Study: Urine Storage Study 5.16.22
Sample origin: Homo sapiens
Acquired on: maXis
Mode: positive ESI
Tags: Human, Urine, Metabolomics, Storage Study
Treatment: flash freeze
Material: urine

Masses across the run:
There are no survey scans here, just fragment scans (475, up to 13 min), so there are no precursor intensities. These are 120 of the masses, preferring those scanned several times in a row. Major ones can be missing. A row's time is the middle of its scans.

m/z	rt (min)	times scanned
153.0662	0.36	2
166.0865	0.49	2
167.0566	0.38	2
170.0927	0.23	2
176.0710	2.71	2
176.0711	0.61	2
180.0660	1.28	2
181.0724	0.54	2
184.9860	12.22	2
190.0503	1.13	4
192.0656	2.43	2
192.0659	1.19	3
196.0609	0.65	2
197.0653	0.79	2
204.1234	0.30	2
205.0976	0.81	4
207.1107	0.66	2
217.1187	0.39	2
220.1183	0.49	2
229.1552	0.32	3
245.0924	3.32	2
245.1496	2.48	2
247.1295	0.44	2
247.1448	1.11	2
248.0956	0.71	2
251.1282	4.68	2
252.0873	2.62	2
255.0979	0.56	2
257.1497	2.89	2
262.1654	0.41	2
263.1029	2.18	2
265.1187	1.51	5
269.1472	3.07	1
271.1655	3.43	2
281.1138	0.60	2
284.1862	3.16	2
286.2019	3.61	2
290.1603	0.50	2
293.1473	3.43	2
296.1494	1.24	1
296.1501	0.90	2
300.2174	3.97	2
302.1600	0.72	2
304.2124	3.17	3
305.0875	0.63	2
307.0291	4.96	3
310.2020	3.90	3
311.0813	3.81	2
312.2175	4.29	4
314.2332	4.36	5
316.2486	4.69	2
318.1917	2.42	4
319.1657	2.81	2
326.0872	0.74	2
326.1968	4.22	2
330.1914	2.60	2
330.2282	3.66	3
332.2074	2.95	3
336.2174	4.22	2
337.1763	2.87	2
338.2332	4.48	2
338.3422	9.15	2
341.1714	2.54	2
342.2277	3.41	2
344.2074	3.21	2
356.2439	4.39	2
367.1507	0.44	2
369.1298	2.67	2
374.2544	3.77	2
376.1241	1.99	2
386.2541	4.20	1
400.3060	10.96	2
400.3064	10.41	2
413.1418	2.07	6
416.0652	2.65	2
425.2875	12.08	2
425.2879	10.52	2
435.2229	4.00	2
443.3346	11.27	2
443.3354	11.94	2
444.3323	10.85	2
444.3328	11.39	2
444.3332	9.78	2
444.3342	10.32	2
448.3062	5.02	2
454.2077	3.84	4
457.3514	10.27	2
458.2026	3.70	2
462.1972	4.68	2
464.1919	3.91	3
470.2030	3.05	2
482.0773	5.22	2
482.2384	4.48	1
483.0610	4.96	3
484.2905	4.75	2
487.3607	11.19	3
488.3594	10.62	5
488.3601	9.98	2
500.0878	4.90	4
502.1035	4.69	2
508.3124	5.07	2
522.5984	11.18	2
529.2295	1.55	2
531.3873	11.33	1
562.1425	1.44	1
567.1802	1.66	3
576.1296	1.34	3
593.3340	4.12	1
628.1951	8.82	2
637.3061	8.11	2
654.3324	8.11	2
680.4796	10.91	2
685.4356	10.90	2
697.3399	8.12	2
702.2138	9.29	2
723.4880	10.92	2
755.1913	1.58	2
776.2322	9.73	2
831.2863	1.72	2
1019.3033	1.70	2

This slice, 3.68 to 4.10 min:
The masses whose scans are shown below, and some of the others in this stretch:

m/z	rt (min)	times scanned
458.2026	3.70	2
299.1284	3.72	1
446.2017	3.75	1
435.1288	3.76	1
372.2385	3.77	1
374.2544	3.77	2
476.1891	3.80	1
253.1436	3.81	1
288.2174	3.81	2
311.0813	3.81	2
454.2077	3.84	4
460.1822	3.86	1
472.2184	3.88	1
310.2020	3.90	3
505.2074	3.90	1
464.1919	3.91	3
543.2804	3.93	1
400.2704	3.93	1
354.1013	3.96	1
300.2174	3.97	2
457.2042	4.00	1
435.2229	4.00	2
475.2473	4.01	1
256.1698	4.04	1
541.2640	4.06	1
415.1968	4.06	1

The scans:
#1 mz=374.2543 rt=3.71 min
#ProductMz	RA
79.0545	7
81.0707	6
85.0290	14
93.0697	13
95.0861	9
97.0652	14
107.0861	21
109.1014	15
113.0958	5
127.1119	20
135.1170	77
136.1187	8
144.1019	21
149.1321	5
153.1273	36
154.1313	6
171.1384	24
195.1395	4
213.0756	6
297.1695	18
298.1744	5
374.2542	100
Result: Likely formula C19H35NO6 ([M+H]+, ion C19H36NO6+). Estimated probability 0.81.
Possible structures for C19H35NO6 [M+H]+ (probability): CCCCCC(O)C1CCC(CC(=O)OC(CC(=O)[O-])C[N+](C)(C)C)O1 (in silico): 0.12; not listed: 0.88
Peak formulas, by exact mass: m/z 374.2542 C19H36NO6+ (precursor); m/z 297.1695 C16H25O5+; m/z 171.1384 C10H19O2+; m/z 153.1273 C10H17O+; m/z 149.1321 C11H17+; m/z 144.1019 C7H14NO2+; m/z 135.1170 C10H15+; m/z 127.1119 C8H15O+; m/z 113.0958 C7H13O+; m/z 109.1014 C8H13+; m/z 107.0861 C8H11+; m/z 97.0652 C6H9O+; m/z 95.0861 C7H11+; m/z 93.0697 C7H9+; m/z 85.0290 C4H5O2+; m/z 81.0707 C6H9+; m/z 79.0545 C6H7+

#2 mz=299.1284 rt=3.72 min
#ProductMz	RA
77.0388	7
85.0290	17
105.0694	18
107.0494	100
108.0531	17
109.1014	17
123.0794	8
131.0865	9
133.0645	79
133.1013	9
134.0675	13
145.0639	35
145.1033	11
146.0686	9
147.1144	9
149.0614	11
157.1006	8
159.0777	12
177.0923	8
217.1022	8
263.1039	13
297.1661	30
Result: Likely Enterolactone, O=C1OCC(Cc2cccc(O)c2)C1Cc1cccc(O)c1 (C18H18O4, [M+H]+). Estimated probability 0.85. Class: Furanoid lignans. This scan alone may not settle the call.
Possible structures for C18H18O4 [M+H]+ (probability): Enterolactone, O=C1OCC(Cc2cccc(O)c2)C1Cc1cccc(O)c1: 0.85; not listed: 0.15
Peak formulas, by exact mass: m/z 217.1022 C17H13+; m/z 157.1006 C12H13+; m/z 133.1013 C10H13+; m/z 133.0645 C9H9O+; m/z 131.0865 C10H11+; m/z 109.1014 C8H13+; m/z 107.0494 C7H7O+ (*Cc1cccc(O)c1); m/z 105.0694 C8H9+; m/z 85.0290 C4H5O2+; m/z 77.0388 C6H5+ phenyl

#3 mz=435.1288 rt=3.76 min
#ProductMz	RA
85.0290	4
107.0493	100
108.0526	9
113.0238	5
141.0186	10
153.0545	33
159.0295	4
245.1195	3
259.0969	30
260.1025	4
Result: Likely formula C21H22O10 ([M+H]+, ion C21H23O10+). Estimated probability 0.95.
Peak formulas, by exact mass: m/z 259.0969 C15H15O4+; m/z 153.0545 C8H9O3+; m/z 141.0186 C6H5O4+; m/z 113.0238 C5H5O3+; m/z 107.0493 C7H7O+

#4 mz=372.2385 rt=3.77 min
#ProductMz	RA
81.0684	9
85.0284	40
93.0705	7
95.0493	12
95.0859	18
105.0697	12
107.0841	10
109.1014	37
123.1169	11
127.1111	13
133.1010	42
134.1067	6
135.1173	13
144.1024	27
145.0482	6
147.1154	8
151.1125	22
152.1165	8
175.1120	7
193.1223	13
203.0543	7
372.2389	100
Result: Level 3: CAR 12:2;O2 | C19H33NO6 | [M+H]+.
Peak formulas, by exact mass: m/z 372.2389 C19H34NO6+ (precursor); m/z 203.0543 C8H11O6+; m/z 193.1223 C12H17O2+; m/z 175.1120 C12H15O+; m/z 151.1125 C10H15O+; m/z 144.1024 C7H14NO2+; m/z 135.1173 C10H15+; m/z 133.1010 C10H13+; m/z 127.1111 C8H15O+; m/z 123.1169 C9H15+; m/z 109.1014 C8H13+; m/z 105.0697 C8H9+; m/z 95.0859 C7H11+; m/z 95.0493 C6H7O+; m/z 93.0705 C7H9+; m/z 85.0284 C4H5O2+

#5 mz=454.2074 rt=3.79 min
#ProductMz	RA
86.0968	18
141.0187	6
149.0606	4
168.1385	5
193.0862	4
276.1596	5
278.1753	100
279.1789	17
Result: Likely formula C22H31NO9 ([M+H]+, ion C22H32NO9+). Estimated probability 0.99. Class: Organooxygen compounds.
Possible structures for C22H31NO9 [M+H]+ (probability): O=C(O)C1OC(Oc2cc(CCCCC(=O)N3CCCCC3)ccc2O)C(O)C(O)C1O (in silico): 0.12; O=C(O)C1OC(Oc2ccc(CCCCC(=O)N3CCCCC3)cc2O)C(O)C(O)C1O (in silico): 0.10; not listed: 0.78
Peak formulas, by exact mass: m/z 278.1753 C16H24NO3+; m/z 276.1596 C16H22NO3+; m/z 168.1385 C10H18NO+; m/z 149.0606 C9H9O2+; m/z 141.0187 C6H5O4+; m/z 86.0968 C5H12N+

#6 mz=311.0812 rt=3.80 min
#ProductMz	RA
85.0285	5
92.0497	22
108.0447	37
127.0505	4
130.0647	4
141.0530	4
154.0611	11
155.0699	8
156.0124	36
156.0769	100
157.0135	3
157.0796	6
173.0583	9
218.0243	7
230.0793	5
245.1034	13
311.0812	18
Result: Likely Sulfadimethoxine, COc1cc(NS(=O)(=O)c2ccc(N)cc2)nc(OC)n1 (C12H14N4O4S, [M+H]+). Estimated probability 0.79. Class: Benzene and substituted derivatives.
Possible structures for C12H14N4O4S [M+H]+ (probability): Sulfadimethoxine, COc1cc(NS(=O)(=O)c2ccc(N)cc2)nc(OC)n1: 0.79; sulphamoprine, COc1cc(OC)nc(NS(=O)(=O)c2ccc(N)cc2)n1: 0.09; Sulfadoxine, COc1ncnc(NS(=O)(=O)c2ccc(N)cc2)c1OC: 0.05; not listed: 0.07
Peak formulas, by exact mass: m/z 311.0812 C12H15N4O4S+ (precursor); m/z 245.1034 C12H13N4O2+ (H2O2S lost); m/z 156.0769 C6H10N3O2+ (*Nc1cc(OC)nc(OC)n1); m/z 156.0124 C6H6NO2S+ (*S(=O)(=O)c1ccc(N)cc1); m/z 155.0699 C8H11O3+; m/z 154.0611 C6H8N3O2+ (*Nc1cc(OC)nc(OC)n1); m/z 130.0647 C9H8N+; m/z 108.0447 C6H6NO+; m/z 92.0497 C6H6N+ (*c1ccc(N)cc1); m/z 85.0285 C4H5O2+

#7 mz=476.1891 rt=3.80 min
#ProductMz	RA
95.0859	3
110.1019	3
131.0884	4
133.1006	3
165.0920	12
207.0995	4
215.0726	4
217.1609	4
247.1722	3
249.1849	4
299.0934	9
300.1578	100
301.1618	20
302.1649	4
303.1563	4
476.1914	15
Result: Comes out with scan 5, and together they fit one molecule, C22H31NO9, as [M+H]+ there and [M+Na]+ here. That would make the ion C22H31NNaO9+.
Peak formulas, by exact mass: m/z 476.1914 C22H31NNaO9+ (precursor); m/z 303.1563 C16H24NaO4+; m/z 300.1578 C16H23NNaO3+; m/z 207.0995 C10H16NaO3+; m/z 165.0920 C10H13O2+

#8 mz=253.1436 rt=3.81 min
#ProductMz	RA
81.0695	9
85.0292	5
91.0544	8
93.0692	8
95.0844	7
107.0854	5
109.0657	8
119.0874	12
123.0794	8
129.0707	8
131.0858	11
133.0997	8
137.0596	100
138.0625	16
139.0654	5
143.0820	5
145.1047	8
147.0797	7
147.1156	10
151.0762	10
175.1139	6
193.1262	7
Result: Likely formula C14H20O4 ([M+H]+, ion C14H21O4+). Estimated probability 0.79.
Peak formulas, by exact mass: m/z 151.0762 C9H11O2+; m/z 147.0797 C10H11O+; m/z 137.0596 C8H9O2+; m/z 131.0858 C10H11+; m/z 129.0707 C10H9+; m/z 109.0657 C7H9O+; m/z 107.0854 C8H11+; m/z 93.0692 C7H9+; m/z 91.0544 C7H7+; m/z 85.0292 C4H5O2+; m/z 81.0695 C6H9+

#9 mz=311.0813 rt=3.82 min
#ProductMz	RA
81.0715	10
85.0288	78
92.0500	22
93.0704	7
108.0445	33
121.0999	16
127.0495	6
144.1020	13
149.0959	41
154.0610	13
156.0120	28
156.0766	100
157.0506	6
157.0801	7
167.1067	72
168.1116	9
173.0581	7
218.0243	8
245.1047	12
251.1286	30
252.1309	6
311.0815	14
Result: [M+H]+ of C12H14N4O4S; best candidate, uncertain: Sulfadimethoxine, COc1cc(NS(=O)(=O)c2ccc(N)cc2)nc(OC)n1. Estimated probability 0.57. Class: Benzene and substituted derivatives.
Possible structures for C12H14N4O4S [M+H]+ (probability): Sulfadimethoxine, COc1cc(NS(=O)(=O)c2ccc(N)cc2)nc(OC)n1: 0.57; sulphamoprine, COc1cc(OC)nc(NS(=O)(=O)c2ccc(N)cc2)n1: 0.15; Sulfadoxine, COc1ncnc(NS(=O)(=O)c2ccc(N)cc2)c1OC: 0.10; not listed: 0.18
Peak formulas, by exact mass: m/z 311.0815 C12H15N4O4S+ (precursor); m/z 167.1067 C10H15O2+; m/z 156.0766 C6H10N3O2+; m/z 156.0120 C6H6NO2S+; m/z 154.0610 C6H8N3O2+; m/z 149.0959 C10H13O+; m/z 127.0495 C5H7N2O2+; m/z 108.0445 C6H6NO+; m/z 93.0704 C7H9+; m/z 92.0500 C6H6N+; m/z 85.0288 C4H5O2+

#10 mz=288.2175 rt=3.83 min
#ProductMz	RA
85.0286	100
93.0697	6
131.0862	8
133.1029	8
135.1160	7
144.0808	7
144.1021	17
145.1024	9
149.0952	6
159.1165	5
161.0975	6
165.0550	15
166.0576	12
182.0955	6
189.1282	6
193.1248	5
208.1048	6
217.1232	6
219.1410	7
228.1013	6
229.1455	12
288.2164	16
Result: Composition C15H30NO4+; not identified further. Estimated probability 0.99. Class: Fatty Acyls.
Peak formulas, by exact mass: m/z 288.2164 C15H30NO4+ (precursor); m/z 189.1282 C13H17O+; m/z 159.1165 C12H15+; m/z 144.1021 C7H14NO2+; m/z 144.0808 C10H10N+; m/z 135.1160 C10H15+; m/z 131.0862 C10H11+; m/z 93.0697 C7H9+; m/z 85.0286 C4H5O2+

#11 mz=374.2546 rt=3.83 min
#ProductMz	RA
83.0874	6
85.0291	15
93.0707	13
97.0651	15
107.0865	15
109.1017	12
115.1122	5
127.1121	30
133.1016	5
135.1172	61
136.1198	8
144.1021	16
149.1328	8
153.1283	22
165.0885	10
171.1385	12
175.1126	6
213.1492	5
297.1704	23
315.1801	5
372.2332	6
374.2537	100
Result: Likely formula C19H35NO6 ([M+H]+, ion C19H36NO6+). Estimated probability 0.78.
Possible structures for C19H35NO6 [M+H]+ (probability): CCCCCC(O)C1CCC(CC(=O)OC(CC(=O)[O-])C[N+](C)(C)C)O1 (in silico): 0.12; not listed: 0.88
Peak formulas, by exact mass: m/z 374.2537 C19H36NO6+ (precursor); m/z 315.1801 C16H27O6+ (C3H9N lost); m/z 297.1704 C16H25O5+; m/z 213.1492 C12H21O3+; m/z 175.1126 C12H15O+; m/z 171.1385 C10H19O2+; m/z 153.1283 C10H17O+; m/z 149.1328 C11H17+; m/z 144.1021 C7H14NO2+; m/z 135.1172 C10H15+; m/z 133.1016 C10H13+; m/z 127.1121 C8H15O+; m/z 115.1122 C7H15O+; m/z 109.1017 C8H13+; m/z 107.0865 C8H11+; m/z 97.0651 C6H9O+; m/z 93.0707 C7H9+; m/z 85.0291 C4H5O2+

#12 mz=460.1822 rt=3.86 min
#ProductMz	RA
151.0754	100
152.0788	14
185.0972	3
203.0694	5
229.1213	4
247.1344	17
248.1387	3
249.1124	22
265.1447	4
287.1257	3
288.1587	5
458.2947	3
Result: Ion formula probably C20H30NO11+. Estimated probability 0.56.
Peak formulas, by exact mass: m/z 249.1124 C14H17O4+; m/z 151.0754 C9H11O2+

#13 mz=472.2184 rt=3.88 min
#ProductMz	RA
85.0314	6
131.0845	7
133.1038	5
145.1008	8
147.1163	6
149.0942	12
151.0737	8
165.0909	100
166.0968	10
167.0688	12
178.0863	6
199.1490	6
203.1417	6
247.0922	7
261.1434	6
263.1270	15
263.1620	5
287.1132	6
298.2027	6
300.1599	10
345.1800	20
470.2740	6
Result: Ion formula probably C22H34NO10+. Estimated probability 0.55.
Possible structures for C22H30O10 [M+NH4]+ (probability): alpha-CEHC glucuronide, Cc1c(C)c2c(c(C)c1OC1OC(C(=O)O)C(O)C(O)C1O)CCC(C)(CCC(=O)O)O2: 0.15; not listed: 0.85
Peak formulas, by exact mass: m/z 287.1132 C13H19O7+; m/z 199.1490 C15H19+; m/z 178.0863 C10H12NO2+; m/z 165.0909 C10H13O2+; m/z 147.1163 C11H15+; m/z 145.1008 C11H13+

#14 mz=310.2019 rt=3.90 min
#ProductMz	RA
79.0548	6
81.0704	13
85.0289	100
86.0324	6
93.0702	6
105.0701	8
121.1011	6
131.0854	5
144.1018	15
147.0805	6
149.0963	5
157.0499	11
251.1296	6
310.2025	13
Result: Tentatively the lipid CAR 10:3 (C17H27NO4, [M+H]+). Estimated probability 0.62.
Peak formulas, by exact mass: m/z 310.2025 C17H28NO4+ (precursor); m/z 157.0499 C7H9O4+; m/z 149.0963 C10H13O+; m/z 147.0805 C10H11O+; m/z 144.1018 C7H14NO2+; m/z 131.0854 C10H11+; m/z 121.1011 C9H13+; m/z 105.0701 C8H9+; m/z 93.0702 C7H9+; m/z 85.0289 C4H5O2+; m/z 81.0704 C6H9+; m/z 79.0548 C6H7+

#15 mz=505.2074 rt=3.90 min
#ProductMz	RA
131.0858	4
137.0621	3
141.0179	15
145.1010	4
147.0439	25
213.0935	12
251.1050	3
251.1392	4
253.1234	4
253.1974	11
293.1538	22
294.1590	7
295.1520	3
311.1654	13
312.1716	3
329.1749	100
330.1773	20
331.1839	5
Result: Likely formula C26H32O10 ([M+H]+, ion C26H33O10+). Estimated probability 0.91.
Peak formulas, by exact mass: m/z 329.1749 C20H25O4+; m/z 311.1654 C20H23O3+; m/z 293.1538 C20H21O2+; m/z 253.1234 C17H17O2+; m/z 147.0439 C9H7O2+; m/z 145.1010 C11H13+; m/z 141.0179 C6H5O4+; m/z 131.0858 C10H11+

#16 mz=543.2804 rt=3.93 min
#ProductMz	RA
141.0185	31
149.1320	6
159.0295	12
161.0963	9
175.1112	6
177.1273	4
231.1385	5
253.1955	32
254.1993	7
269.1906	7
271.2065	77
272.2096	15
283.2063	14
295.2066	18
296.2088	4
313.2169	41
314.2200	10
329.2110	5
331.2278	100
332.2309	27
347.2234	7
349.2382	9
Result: Likely formula C27H42O11 ([M+H]+, ion C27H43O11+). Estimated probability 0.94. Class: Steroids and steroid derivatives.
Possible structures for C27H42O11 [M+H]+ (probability): CC12CCC(OC3OC(C(=O)O)C(O)C(O)C3O)CC1CCC1C2C(=O)CC2(C)C1CCC2(O)C(O)CO: 0.23; Cortolone-3-glucuronide, CC12CC(OC3OC(C(=O)O)C(O)C(O)C3O)CCC1CCC1C2C(=O)CC2(C)C1CCC2(O)C(O)CO: 0.13; CC12CCC(O)CC1CCC1C2C(O)CC2(C)C1CCC2(O)C(=O)COC1OC(C(=O)O)C(O)C(O)C1O: 0.05; not listed: 0.59
Peak formulas, by exact mass: m/z 349.2382 C21H33O4+; m/z 331.2278 C21H31O3+; m/z 329.2110 C21H29O3+; m/z 313.2169 C21H29O2+; m/z 295.2066 C21H27O+; m/z 283.2063 C20H27O+; m/z 271.2065 C19H27O+; m/z 269.1906 C19H25O+; m/z 253.1955 C19H25+; m/z 231.1385 C15H19O2+; m/z 177.1273 C12H17O+; m/z 175.1112 C12H15O+; m/z 161.0963 C11H13O+; m/z 159.0295 C6H7O5+; m/z 149.1320 C11H17+; m/z 141.0185 C6H5O4+

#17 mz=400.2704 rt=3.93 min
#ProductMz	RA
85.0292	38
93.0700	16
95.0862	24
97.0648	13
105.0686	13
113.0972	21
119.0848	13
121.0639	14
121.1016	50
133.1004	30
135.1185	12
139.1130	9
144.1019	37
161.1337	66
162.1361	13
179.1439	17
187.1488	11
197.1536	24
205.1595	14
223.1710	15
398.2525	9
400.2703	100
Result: CAR 14:2;O2, C21H37NO6, [M+H]+; acylcarnitine by its class-specific fragments.
Peak formulas, by exact mass: m/z 400.2703 C21H38NO6+ (precursor); m/z 205.1595 C14H21O+; m/z 197.1536 C12H21O2+; m/z 187.1488 C14H19+; m/z 179.1439 C12H19O+; m/z 144.1019 C7H14NO2+; m/z 133.1004 C10H13+; m/z 121.1016 C9H13+; m/z 121.0639 C8H9O+; m/z 119.0848 C9H11+; m/z 113.0972 C7H13O+; m/z 97.0648 C6H9O+; m/z 95.0862 C7H11+; m/z 93.0700 C7H9+; m/z 85.0292 C4H5O2+

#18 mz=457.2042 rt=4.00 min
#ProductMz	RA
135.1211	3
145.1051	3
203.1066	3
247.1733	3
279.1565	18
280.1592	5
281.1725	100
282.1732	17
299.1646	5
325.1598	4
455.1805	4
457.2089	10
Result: Likely formula C20H34O10 ([M+Na]+, ion C20H34NaO10+). This ion alone may not settle the call. Estimated probability 0.83.
Peak formulas, by exact mass: m/z 457.2089 C20H34NaO10+ (precursor); m/z 299.1646 C19H23O3+; m/z 281.1725 C14H26NaO4+; m/z 279.1565 C14H24NaO4+

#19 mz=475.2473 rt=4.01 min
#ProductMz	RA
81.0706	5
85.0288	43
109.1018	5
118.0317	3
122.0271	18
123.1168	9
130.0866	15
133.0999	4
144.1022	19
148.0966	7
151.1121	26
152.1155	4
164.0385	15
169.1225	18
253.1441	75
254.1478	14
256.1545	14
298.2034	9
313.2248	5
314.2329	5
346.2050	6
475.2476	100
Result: Likely formula C22H38N2O7S ([M+H]+, ion C22H39N2O7S+). Estimated probability 0.81.
Possible structures for C22H38N2O7S [M+H]+ (probability): CCCCCC=CC(CC(=O)OC(CC(=O)[O-])C[N+](C)(C)C)SCC(NC(C)=O)C(=O)O (in silico): 0.17; not listed: 0.83
Peak formulas, by exact mass: m/z 475.2476 C22H39N2O7S+ (precursor); m/z 346.2050 C17H32NO4S+; m/z 314.2329 C17H32NO4+; m/z 298.2034 C19H26N2O+•; m/z 256.1545 C13H22NO4+; m/z 253.1441 C14H21O4+; m/z 169.1225 C10H17O2+; m/z 164.0385 C5H10NO3S+; m/z 151.1121 C10H15O+; m/z 148.0966 C6H14NO3+; m/z 144.1022 C7H14NO2+; m/z 130.0866 C6H12NO2+; m/z 123.1168 C9H15+; m/z 122.0271 C3H8NO2S+; m/z 118.0317 C4H8NOS+; m/z 109.1018 C8H13+; m/z 85.0288 C4H5O2+; m/z 81.0706 C6H9+

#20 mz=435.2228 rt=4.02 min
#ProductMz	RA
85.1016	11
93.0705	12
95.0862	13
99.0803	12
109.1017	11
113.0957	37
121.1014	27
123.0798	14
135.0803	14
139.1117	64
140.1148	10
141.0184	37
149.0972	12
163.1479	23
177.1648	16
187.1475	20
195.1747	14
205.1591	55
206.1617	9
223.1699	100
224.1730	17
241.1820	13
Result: Appears at about the same time as scan 18, and the two masses fit one molecule, C20H34O10, as [M+Na]+ there and [M+H]+ here. So this ion is probably C20H35O10+.
Peak formulas, by exact mass: m/z 223.1699 C14H23O2+; m/z 205.1591 C14H21O+; m/z 195.1747 C13H23O+; m/z 187.1475 C14H19+; m/z 177.1648 C13H21+; m/z 163.1479 C12H19+; m/z 149.0972 C10H13O+; m/z 141.0184 C6H5O4+; m/z 139.1117 C9H15O+; m/z 135.0803 C9H11O+; m/z 123.0798 C8H11O+; m/z 121.1014 C9H13+; m/z 113.0957 C7H13O+; m/z 109.1017 C8H13+; m/z 99.0803 C6H11O+; m/z 95.0862 C7H11+; m/z 93.0705 C7H9+; m/z 85.1016 C6H13+

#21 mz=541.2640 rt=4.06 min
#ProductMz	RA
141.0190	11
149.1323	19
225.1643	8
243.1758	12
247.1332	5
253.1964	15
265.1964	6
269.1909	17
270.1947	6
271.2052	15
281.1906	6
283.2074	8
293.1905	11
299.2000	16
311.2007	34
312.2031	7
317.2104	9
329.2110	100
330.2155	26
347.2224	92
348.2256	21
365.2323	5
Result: [M+H]+ of C27H40O11; a weak lead is CC12CCC(OC3OC(C(=O)O)C(O)C(O)C3O)CC1CCC1C2C(=O)CC2(C)C1CCC2(O)C(=O)CO or something close to it. Estimated probability 0.52. Class: Steroids and steroid derivatives.
Possible structures for C27H40O11 [M+H]+ (probability): CC12CCC(OC3OC(C(=O)O)C(O)C(O)C3O)CC1CCC1C2C(=O)CC2(C)C1CCC2(O)C(=O)CO: 0.33; CC12CCC(O)CC1CCC1C2C(=O)CC2(C)C1CCC2(O)C(=O)COC1OC(C(=O)O)C(O)C(O)C1O: 0.23; not listed: 0.44
Peak formulas, by exact mass: m/z 365.2323 C21H33O5+; m/z 347.2224 C21H31O4+; m/z 329.2110 C21H29O3+; m/z 311.2007 C21H27O2+; m/z 299.2000 C20H27O2+; m/z 293.1905 C21H25O+; m/z 281.1906 C20H25O+; m/z 271.2052 C19H27O+; m/z 269.1909 C19H25O+; m/z 265.1964 C20H25+; m/z 247.1332 C15H19O3+; m/z 225.1643 C17H21+; m/z 149.1323 C11H17+; m/z 141.0190 C6H5O4+

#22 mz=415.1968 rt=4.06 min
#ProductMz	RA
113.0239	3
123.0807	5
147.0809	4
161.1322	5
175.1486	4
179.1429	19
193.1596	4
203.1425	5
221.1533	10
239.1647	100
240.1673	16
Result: Likely formula C20H30O9 ([M+H]+, ion C20H31O9+). Estimated probability 0.96.
Peak formulas, by exact mass: m/z 239.1647 C14H23O3+; m/z 221.1533 C14H21O2+; m/z 203.1425 C14H19O+; m/z 179.1429 C12H19O+; m/z 161.1322 C12H17+; m/z 147.0809 C10H11O+; m/z 123.0807 C8H11O+

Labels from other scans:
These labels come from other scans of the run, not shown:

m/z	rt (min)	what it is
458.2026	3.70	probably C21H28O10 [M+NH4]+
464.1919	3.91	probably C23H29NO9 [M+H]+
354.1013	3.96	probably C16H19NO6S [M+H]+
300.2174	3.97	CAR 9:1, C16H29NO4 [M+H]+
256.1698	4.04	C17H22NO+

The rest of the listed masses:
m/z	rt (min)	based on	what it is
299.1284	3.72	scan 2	likely Enterolactone, C18H18O4 [M+H]+
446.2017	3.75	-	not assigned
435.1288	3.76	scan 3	probably C21H22O10 [M+H]+
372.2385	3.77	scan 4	CAR 12:2;O2, C19H33NO6 [M+H]+
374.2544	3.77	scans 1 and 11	probably C19H35NO6 [M+H]+
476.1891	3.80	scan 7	probably C22H31NO9 [M+Na]+
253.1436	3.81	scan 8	probably C14H20O4 [M+H]+
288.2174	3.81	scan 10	C15H30NO4+
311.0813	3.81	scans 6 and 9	likely Sulfadimethoxine, C12H14N4O4S [M+H]+, often an added standard
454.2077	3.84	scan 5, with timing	probably [M+H]+ of the molecule that gives 476.1891 (C22H31NO9)
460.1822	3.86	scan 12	tentatively C20H30NO11+
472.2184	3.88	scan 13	tentatively C22H34NO10+
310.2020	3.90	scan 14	tentatively CAR 10:3, C17H27NO4 [M+H]+
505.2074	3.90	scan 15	probably C26H32O10 [M+H]+
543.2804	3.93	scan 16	probably C27H42O11 [M+H]+
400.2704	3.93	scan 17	CAR 14:2;O2, C21H37NO6 [M+H]+
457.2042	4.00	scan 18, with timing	probably [M+Na]+ of the molecule that gives 435.2229 (C20H34O10)
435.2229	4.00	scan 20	probably C20H34O10 [M+H]+
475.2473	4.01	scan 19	probably C22H38N2O7S [M+H]+
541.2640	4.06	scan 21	tentatively CC12CCC(OC3OC(C(=O)O)C(O)C(O)C3O)CC1CCC1C2C(=O)CC2(C)C1CCC2(O)C(=O)CO or an isomer, C27H40O11 [M+H]+
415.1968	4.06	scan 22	probably C20H30O9 [M+H]+

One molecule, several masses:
- At 3.80 min, 2 masses probably come from one molecule, C22H31NO9: 476.1891 [M+Na]+ and 454.2077 [M+H]+.
- At 4.00 min, 2 masses probably come from one molecule, C20H34O10: 435.2229 [M+H]+ and 457.2042 [M+Na]+.